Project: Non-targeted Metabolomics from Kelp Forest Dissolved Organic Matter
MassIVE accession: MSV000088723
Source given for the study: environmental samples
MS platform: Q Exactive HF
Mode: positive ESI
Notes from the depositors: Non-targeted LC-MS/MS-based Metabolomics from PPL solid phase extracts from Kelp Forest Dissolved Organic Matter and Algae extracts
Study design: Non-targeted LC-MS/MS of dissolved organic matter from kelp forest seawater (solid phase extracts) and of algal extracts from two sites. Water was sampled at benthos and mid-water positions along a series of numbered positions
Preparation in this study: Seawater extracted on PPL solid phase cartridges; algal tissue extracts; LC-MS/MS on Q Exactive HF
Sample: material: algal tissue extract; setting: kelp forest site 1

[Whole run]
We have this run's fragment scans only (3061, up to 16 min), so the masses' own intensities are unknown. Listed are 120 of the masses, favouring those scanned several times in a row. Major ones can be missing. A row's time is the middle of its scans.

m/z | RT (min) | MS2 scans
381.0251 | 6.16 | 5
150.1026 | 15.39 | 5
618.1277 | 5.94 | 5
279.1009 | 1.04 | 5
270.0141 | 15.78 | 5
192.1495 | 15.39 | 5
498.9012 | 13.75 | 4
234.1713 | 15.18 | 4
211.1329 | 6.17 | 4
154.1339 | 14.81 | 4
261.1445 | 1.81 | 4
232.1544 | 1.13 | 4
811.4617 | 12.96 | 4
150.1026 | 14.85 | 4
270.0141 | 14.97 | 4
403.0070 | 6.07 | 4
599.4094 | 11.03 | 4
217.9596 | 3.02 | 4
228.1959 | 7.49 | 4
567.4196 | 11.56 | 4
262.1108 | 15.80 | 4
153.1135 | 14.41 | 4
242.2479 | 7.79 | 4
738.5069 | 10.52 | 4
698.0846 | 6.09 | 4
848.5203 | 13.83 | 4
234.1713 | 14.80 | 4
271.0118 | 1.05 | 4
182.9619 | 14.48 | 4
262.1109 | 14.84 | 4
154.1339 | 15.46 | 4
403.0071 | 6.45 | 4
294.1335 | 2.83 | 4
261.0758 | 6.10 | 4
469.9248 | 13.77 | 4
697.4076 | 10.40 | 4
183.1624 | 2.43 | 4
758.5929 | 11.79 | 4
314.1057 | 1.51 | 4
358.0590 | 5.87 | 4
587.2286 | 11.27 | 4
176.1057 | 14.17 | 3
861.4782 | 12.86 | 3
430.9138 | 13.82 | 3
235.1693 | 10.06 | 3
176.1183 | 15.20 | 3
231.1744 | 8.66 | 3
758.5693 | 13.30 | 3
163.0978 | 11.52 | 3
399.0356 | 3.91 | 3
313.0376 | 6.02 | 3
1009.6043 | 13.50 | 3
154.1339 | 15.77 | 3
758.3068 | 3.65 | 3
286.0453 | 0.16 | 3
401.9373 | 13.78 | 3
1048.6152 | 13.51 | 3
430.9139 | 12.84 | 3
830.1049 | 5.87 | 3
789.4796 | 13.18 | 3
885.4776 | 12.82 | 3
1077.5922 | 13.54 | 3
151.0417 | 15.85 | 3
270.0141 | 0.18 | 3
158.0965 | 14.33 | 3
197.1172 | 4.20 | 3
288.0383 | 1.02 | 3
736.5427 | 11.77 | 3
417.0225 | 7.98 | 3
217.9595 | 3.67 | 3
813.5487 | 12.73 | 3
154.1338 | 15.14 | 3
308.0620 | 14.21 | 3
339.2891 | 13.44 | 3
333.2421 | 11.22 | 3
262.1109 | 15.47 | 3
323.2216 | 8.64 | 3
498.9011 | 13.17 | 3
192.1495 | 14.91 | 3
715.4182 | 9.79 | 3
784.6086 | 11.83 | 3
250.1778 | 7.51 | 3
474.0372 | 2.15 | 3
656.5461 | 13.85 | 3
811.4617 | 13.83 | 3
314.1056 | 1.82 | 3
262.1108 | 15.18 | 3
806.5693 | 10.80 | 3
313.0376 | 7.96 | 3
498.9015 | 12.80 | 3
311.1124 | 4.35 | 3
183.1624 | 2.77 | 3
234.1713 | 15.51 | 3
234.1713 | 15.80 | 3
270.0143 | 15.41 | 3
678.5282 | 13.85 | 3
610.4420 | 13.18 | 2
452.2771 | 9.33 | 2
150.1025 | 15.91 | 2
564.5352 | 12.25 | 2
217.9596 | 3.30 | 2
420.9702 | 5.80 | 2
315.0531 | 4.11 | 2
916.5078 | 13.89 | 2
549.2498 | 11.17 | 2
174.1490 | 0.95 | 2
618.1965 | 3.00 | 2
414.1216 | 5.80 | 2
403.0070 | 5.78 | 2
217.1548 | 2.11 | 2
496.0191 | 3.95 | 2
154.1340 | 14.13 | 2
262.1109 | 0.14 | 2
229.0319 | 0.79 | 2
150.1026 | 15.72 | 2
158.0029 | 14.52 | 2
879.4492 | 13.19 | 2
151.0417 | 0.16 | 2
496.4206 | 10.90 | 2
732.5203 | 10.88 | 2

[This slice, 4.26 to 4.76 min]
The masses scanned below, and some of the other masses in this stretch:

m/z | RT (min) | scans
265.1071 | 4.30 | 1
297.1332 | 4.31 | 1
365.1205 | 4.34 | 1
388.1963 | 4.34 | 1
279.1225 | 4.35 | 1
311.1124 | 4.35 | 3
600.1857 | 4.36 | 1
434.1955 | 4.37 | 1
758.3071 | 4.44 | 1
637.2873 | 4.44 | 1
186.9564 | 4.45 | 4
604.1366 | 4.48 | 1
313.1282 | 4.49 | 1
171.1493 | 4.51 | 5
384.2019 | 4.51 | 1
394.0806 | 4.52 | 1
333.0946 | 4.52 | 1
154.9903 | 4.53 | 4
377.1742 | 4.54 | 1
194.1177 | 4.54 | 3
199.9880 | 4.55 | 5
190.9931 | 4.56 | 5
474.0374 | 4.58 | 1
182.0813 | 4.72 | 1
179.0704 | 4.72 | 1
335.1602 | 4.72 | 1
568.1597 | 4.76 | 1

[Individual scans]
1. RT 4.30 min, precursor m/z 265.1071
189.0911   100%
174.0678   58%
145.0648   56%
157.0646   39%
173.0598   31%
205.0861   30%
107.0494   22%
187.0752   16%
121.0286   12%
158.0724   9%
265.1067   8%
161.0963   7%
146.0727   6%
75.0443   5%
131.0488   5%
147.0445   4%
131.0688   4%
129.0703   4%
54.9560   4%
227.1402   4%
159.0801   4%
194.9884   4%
The ion is C14H17O5+. (p = 0.99).
Peaks: 75.0443 C3H7O2+ (loss of C11H10O3); 107.0494 C7H7O+ (loss of C7H10O4); 121.0286 C7H5O2+ (loss of C7H12O3); 129.0703 C10H9+ (loss of C4H8O5); 131.0488 C9H7O+ (loss of C5H10O4); 145.0648 C10H9O+ (loss of C4H8O4); 147.0445 C9H7O2+ (loss of C5H10O3); 157.0646 C11H9O+ (loss of C3H8O4); 161.0963 C11H13O+ (loss of C3H4O4); 173.0598 C11H9O2+ (loss of C3H8O3); 174.0678 C11H10O2+•; 187.0752 C12H11O2+ (loss of C2H6O3); 189.0911 C12H13O2+ (loss of C2H4O3); 205.0861 C12H13O3+ (loss of C2H4O2); 265.1067 C14H17O5+ (precursor)

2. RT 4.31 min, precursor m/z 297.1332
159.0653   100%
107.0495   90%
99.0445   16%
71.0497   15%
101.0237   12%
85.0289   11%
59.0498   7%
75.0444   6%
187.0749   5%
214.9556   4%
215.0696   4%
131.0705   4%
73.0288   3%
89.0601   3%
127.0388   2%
C15H21O6+; most likely C15H20O6 as [M+H]+. No structure assigned. (p = 0.84).
Peaks: 59.0498 C3H7O+; 71.0497 C4H7O+; 75.0444 C3H7O2+; 85.0289 C4H5O2+; 99.0445 C5H7O2+ (loss of C10H14O4); 101.0237 C4H5O3+ (loss of C11H16O3); 107.0495 C7H7O+ (loss of C8H14O5); 159.0653 C7H11O4+ (loss of C8H10O2); 187.0749 C12H11O2+
Chance of each structure for C15H20O6 [M+H]+: COC1OC2C(CO)OC(c3ccccc3)OC2C1OC 0.13; COC1OC2COC(c3ccccc3)OC2C(OC)C1O 0.12; COC1OC2COC(c3ccccc3)OC2C(O)C1OC 0.06; COC1OC2COC(c3ccccc3)OC2C(C)(O)C1O 0.05; COC1OC2COC(c3ccccc3)OC2CC1(O)OC 0.05; none of these 0.59

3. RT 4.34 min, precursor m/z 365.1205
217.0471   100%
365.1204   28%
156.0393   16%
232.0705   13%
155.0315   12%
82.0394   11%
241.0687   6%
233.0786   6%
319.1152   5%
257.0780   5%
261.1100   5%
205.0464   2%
The ion is C16H22NaO8+. This ion alone may not settle the call. (p = 0.92).
Peaks: 155.0315 C5H8NaO4+; 217.0471 C10H10NaO4+ (loss of C6H12O4); 232.0705 C11H13NaO4+•; 233.0786 C11H14NaO4+ (loss of C5H8O4); 241.0687 C9H14NaO6+ (loss of C7H8O2); 261.1100 C13H18NaO4+ (loss of C3H4O4); 319.1152 C15H20NaO6+ (loss of CH2O2); 365.1204 C16H22NaO8+ (precursor)

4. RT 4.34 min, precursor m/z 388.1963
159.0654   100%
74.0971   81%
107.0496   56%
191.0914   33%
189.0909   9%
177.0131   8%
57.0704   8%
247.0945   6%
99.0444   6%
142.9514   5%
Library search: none. Tentative formulas, best first: C18H30NO8+, score 0.85. If C18H30NO8+: assigned ions: 191.0914 C8H15O5+, 189.0909 C12H13O2+, 159.0654 C7H11O4+, 107.0496 C7H7O+, 99.0444 C5H7O2+, 57.0704 C4H9+.

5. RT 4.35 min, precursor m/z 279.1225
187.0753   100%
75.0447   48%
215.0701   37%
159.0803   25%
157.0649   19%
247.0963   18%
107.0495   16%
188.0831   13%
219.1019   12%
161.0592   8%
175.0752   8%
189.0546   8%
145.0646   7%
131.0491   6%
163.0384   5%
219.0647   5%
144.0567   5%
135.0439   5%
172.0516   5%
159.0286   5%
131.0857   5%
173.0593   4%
The ion is C15H19O5+. (p = 1.00).
Peaks: 75.0447 C3H7O2+; 107.0495 C7H7O+ (loss of C8H12O4); 131.0491 C9H7O+ (loss of C6H12O4); 131.0857 C10H11+ (loss of C5H8O5); 135.0439 C8H7O2+ (loss of C7H12O3); 145.0646 C10H9O+ (loss of C5H10O4); 157.0649 C11H9O+ (loss of C4H10O4); 159.0286 C6H7O5+ (loss of C9H12); 159.0803 C11H11O+ (loss of C4H8O4); 161.0592 C10H9O2+ (loss of C5H10O3); 175.0752 C11H11O2+ (loss of C4H8O3); 187.0753 C12H11O2+ (loss of C3H8O3); 188.0831 C12H12O2+•; 189.0546 C11H9O3+ (loss of C4H10O2); 215.0701 C13H11O3+; 219.1019 C13H15O3+ (loss of C2H4O2); 247.0963 C14H15O4+ (loss of CH4O)

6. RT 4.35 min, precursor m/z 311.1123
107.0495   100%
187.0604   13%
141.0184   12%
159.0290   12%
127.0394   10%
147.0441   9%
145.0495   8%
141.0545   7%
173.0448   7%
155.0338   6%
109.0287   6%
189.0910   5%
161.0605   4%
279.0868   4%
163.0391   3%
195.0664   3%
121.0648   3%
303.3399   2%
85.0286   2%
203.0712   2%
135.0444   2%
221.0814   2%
The ion is C15H19O7+. (p = 0.98).
Peaks: 107.0495 C7H7O+; 109.0287 C6H5O2+; 127.0394 C6H7O3+ (loss of C9H12O4); 141.0184 C6H5O4+ (loss of C9H14O3); 141.0545 C7H9O3+ (loss of C8H10O4); 145.0495 C6H9O4+ (loss of C9H10O3); 147.0441 C9H7O2+ (loss of C6H12O5); 155.0338 C7H7O4+ (loss of C8H12O3); 159.0290 C6H7O5+ (loss of C9H12O2); 161.0605 C10H9O2+ (loss of C5H10O5); 173.0448 C7H9O5+ (loss of C8H10O2); 187.0604 C8H11O5+ (loss of C7H8O2); 189.0910 C12H13O2+ (loss of C3H6O5)

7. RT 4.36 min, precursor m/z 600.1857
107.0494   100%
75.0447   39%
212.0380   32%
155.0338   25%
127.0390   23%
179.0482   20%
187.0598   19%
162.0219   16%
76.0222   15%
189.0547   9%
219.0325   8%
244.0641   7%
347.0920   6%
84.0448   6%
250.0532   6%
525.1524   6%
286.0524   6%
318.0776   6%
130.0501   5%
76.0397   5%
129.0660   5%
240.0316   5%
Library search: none. Tentative formulas, best first: C25H34N3O12S+, score 0.14. By mass alone: 130.0501 C5H8NO3+, 127.0390 C6H7O3+, 107.0494 C7H7O+, 84.0448 C4H6NO+, 75.0447 C3H7O2+.

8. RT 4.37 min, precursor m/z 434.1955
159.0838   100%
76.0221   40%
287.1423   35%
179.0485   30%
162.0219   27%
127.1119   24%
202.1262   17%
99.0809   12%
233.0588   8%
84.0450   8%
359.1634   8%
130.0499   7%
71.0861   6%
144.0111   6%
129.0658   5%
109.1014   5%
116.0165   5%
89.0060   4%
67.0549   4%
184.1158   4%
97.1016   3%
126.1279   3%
C18H32N3O7S+; most likely C18H31N3O7S as [M+H]+. No structure assigned. (p = 0.99). Class: Carboxylic acids and derivatives.
Peaks: 71.0861 C5H11+; 76.0221 C2H6NS+; 84.0450 C4H6NO+; 89.0060 C3H5OS+; 99.0809 C6H11O+; 109.1014 C8H13+; 116.0165 C4H6NOS+; 127.1119 C8H15O+; 129.0658 C5H9N2O2+; 130.0499 C5H8NO3+; 144.0111 C5H6NO2S+; 159.0838 C8H15OS+; 162.0219 C5H8NO3S+; 179.0485 C5H11N2O3S+; 202.1262 C10H20NOS+; 287.1423 C13H23N2O3S+ (loss of C5H9NO4)
Chance of each structure for C18H31N3O7S [M+H]+: CCCCCC(=O)CCSCC(NC(=O)CCC(N)C(=O)O)C(=O)NCC(=O)O (in silico) 0.21; none of these 0.79

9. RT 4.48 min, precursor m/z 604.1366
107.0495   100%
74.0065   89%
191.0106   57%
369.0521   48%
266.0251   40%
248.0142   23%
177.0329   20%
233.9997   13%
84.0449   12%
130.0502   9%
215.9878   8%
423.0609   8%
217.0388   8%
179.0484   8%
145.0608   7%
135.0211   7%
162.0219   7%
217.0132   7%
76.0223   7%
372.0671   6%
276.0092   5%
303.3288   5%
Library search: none. No confident formula. By mass alone: 145.0608 C5H9N2O3+, 130.0502 C5H8NO3+, 107.0495 C7H7O+, 84.0449 C4H6NO+.

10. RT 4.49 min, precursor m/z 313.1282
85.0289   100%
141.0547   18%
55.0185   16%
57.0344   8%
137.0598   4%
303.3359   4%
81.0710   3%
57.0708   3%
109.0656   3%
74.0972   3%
The ion is C15H21O7+. (p = 0.94).
Peaks: 55.0185 C3H3O+; 57.0344 C3H5O+; 85.0289 C4H5O2+; 137.0598 C8H9O2+ (loss of C7H12O5); 141.0547 C7H9O3+ (loss of C8H12O4)

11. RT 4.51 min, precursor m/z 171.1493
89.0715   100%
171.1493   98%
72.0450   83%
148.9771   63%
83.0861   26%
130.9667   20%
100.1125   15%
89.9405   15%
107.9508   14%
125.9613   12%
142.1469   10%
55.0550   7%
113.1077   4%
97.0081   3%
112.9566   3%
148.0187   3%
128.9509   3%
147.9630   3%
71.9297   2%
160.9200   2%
Tentatively 3-Cyclohexyl-1,1-dimethylurea, CN(C)C(=O)NC1CCCCC1 or a related isomer (C9H18N2O, [M+H]+). (p = 0.56).
Peaks: 55.0550 C4H7+ (loss of C5H12N2O); 72.0450 C3H6NO+ (loss of C6H13N); 83.0861 C6H11+ (loss of C3H8N2O); 89.0715 C3H9N2O+ (loss of C6H10); 100.1125 C6H14N+ (loss of C3H5NO); 171.1493 C9H19N2O+ (precursor)
Chance of each structure for C9H18N2O [M+H]+: 3-Cyclohexyl-1,1-dimethylurea, CN(C)C(=O)NC1CCCCC1 0.47; none of these 0.53

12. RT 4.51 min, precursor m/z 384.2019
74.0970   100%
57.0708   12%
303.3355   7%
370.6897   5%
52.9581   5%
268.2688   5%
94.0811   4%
Ion formula probably C19H30NO7+. A better scan would help confirm this. (p = 0.77).
Peaks: 57.0708 C4H9+

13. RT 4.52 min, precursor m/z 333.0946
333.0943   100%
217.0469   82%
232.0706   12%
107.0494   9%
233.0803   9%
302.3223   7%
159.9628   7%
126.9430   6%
Ion formula probably C15H18NaO7+. (p = 0.65).
Peaks: 107.0494 C7H7O+; 217.0469 C10H10NaO4+ (loss of C5H8O3); 232.0706 C11H13NaO4+•; 333.0943 C15H18NaO7+ (precursor)

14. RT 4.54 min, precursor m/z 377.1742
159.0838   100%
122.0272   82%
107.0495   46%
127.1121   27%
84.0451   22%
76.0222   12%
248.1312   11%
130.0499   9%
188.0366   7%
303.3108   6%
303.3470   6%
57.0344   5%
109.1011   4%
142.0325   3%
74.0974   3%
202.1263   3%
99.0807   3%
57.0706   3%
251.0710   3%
C16H29N2O6S+; most likely C16H28N2O6S as [M+H]+. No structure assigned. (p = 0.97). Class: Carboxylic acids and derivatives.
Peaks: 57.0344 C3H5O+; 76.0222 C2H6NS+; 84.0451 C4H6NO+; 107.0495 C7H7O+; 122.0272 C3H8NO2S+; 127.1121 C8H15O+; 130.0499 C5H8NO3+; 159.0838 C8H15OS+
Chance of each structure for C16H28N2O6S [M+H]+: CCCCCC(=O)CCSCC(NC(=O)CCC(N)C(=O)O)C(=O)O (in silico) 0.22; none of these 0.78

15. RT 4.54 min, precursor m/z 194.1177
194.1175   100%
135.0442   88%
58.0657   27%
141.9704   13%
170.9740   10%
[M]+ of C11H16NO2; best candidate, uncertain: (4-carboxyphenyl)methyl-trimethylazanium, C[N+](C)(C)Cc1ccc(C(=O)O)cc1. (p = 0.56).
Peaks: 58.0657 C3H8N+ (loss of C8H8O2); 135.0442 C8H7O2+ (loss of C3H9N); 194.1175 C11H16NO2+ (precursor)
Chance of each structure for C11H16NO2 [M]+: (4-carboxyphenyl)methyl-trimethylazanium, C[N+](C)(C)Cc1ccc(C(=O)O)cc1 0.56; (3-carboxyphenyl)methyl-trimethylazanium, C[N+](C)(C)Cc1cccc(C(=O)O)c1 0.06; none of these 0.38

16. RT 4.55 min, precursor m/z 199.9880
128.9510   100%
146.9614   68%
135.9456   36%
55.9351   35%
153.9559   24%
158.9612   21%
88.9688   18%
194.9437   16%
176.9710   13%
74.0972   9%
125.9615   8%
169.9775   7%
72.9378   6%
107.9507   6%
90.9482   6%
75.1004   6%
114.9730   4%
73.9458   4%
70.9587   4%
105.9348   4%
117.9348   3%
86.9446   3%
Reads as inorganic or metal-containing ion. (p = 0.80)

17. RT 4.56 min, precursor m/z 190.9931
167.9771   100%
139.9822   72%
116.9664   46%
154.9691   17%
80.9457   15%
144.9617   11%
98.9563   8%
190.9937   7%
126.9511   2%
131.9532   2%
Reads as inorganic or metal-containing ion. (p = 0.80)

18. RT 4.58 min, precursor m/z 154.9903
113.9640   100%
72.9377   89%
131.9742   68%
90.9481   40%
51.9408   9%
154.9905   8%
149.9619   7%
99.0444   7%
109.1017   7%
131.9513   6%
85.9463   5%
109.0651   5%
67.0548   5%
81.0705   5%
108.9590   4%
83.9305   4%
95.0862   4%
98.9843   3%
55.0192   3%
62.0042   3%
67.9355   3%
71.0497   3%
Reads as inorganic or metal-containing ion. (p = 0.80)

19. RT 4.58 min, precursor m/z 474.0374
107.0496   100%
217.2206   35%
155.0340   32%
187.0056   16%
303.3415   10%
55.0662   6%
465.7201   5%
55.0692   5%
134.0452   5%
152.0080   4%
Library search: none. No confident formula. By mass alone: 155.0340 C7H7O4+, 107.0496 C7H7O+.

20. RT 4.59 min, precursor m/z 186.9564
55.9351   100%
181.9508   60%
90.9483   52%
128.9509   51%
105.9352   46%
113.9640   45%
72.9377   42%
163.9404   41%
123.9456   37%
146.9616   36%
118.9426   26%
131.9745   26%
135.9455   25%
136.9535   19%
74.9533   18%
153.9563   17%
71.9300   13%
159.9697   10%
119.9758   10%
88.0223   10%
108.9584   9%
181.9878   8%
Reads as inorganic or metal-containing ion. (p = 0.80)

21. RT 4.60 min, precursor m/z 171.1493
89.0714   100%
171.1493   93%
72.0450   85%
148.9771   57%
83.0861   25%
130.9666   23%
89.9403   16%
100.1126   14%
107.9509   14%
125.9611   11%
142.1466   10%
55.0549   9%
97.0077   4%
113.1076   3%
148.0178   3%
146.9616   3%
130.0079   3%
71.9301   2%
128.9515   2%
Tentatively 3-Cyclohexyl-1,1-dimethylurea, CN(C)C(=O)NC1CCCCC1 or a related isomer (C9H18N2O, [M+H]+). (p = 0.56).
Peaks: 55.0549 C4H7+ (loss of C5H12N2O); 72.0450 C3H6NO+ (loss of C6H13N); 83.0861 C6H11+ (loss of C3H8N2O); 89.0714 C3H9N2O+ (loss of C6H10); 100.1126 C6H14N+ (loss of C3H5NO); 171.1493 C9H19N2O+ (precursor)
Chance of each structure for C9H18N2O [M+H]+: 3-Cyclohexyl-1,1-dimethylurea, CN(C)C(=O)NC1CCCCC1 0.48; none of these 0.52

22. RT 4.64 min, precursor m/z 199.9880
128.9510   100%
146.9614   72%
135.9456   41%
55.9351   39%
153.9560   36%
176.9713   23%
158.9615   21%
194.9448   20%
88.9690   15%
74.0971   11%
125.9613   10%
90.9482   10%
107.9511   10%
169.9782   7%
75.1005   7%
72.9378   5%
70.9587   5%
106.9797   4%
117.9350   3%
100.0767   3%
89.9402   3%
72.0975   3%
Reads as inorganic or metal-containing ion. (p = 0.80)

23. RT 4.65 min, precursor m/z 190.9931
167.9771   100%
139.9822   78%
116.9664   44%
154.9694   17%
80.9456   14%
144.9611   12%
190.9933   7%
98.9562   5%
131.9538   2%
Reads as inorganic or metal-containing ion. (p = 0.80)

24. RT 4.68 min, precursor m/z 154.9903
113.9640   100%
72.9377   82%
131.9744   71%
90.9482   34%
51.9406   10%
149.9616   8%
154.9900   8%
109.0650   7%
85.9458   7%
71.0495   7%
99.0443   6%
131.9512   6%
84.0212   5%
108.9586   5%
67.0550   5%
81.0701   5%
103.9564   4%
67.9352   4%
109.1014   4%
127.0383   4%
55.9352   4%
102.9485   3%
Reads as inorganic or metal-containing ion. (p = 0.80)

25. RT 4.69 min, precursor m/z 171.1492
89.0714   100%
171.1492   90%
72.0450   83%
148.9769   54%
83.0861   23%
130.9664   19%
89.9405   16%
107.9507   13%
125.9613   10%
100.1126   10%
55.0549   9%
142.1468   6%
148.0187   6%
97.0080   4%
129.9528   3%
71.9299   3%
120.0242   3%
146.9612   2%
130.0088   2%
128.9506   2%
C9H19N2O+; most likely C9H18N2O as [M+H]+. No structure assigned. (p = 0.88).
Peaks: 55.0549 C4H7+ (loss of C5H12N2O); 72.0450 C3H6NO+ (loss of C6H13N); 83.0861 C6H11+ (loss of C3H8N2O); 89.0714 C3H9N2O+ (loss of C6H10); 100.1126 C6H14N+ (loss of C3H5NO); 171.1492 C9H19N2O+ (precursor)
Chance of each structure for C9H18N2O [M+H]+: 3-Cyclohexyl-1,1-dimethylurea, CN(C)C(=O)NC1CCCCC1 0.38; none of these 0.62

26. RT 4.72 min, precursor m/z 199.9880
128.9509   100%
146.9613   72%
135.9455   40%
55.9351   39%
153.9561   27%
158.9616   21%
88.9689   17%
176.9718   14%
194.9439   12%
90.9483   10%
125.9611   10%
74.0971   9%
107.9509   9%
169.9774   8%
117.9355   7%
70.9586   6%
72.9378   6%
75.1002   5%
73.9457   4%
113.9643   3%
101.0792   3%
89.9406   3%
Reads as inorganic or metal-containing ion. (p = 0.80)

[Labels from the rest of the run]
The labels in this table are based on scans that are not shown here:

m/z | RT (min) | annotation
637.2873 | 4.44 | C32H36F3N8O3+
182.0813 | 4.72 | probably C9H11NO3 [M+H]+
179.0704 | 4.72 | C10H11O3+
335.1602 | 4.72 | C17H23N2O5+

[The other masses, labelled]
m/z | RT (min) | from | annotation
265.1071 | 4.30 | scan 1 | C14H17O5+
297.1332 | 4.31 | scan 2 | probably C15H20O6 [M+H]+
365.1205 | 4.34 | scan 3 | probably C16H22NaO8+
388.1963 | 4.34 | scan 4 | no label
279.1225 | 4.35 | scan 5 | C15H19O5+
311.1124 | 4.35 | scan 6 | C15H19O7+
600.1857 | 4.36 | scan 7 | no label
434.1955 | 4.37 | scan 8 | probably C18H31N3O7S [M+H]+
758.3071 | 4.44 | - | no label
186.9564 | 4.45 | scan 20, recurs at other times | probably an inorganic or metal-containing ion (perhaps background, or a peak's tail)
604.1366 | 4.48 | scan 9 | no label
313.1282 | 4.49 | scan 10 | C15H21O7+
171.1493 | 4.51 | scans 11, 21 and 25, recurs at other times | tentatively 3-Cyclohexyl-1,1-dimethylurea or an isomer, C9H18N2O [M+H]+ (perhaps background, or a peak's tail)
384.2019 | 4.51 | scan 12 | tentatively C19H30NO7+
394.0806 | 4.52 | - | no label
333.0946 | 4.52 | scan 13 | tentatively C15H18NaO7+
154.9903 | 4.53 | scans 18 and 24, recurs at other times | probably an inorganic or metal-containing ion (perhaps background, or a peak's tail)
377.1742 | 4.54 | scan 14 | probably C16H28N2O6S [M+H]+
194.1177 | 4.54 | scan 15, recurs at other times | tentatively (4-carboxyphenyl)methyl-trimethylazanium, C11H16NO2 [M]+, usually a lab contaminant (perhaps background, or a peak's tail)
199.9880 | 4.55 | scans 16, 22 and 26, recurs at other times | probably an inorganic or metal-containing ion (perhaps background, or a peak's tail)
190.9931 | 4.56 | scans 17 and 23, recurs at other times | probably an inorganic or metal-containing ion (perhaps background, or a peak's tail)
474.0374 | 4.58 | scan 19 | no label
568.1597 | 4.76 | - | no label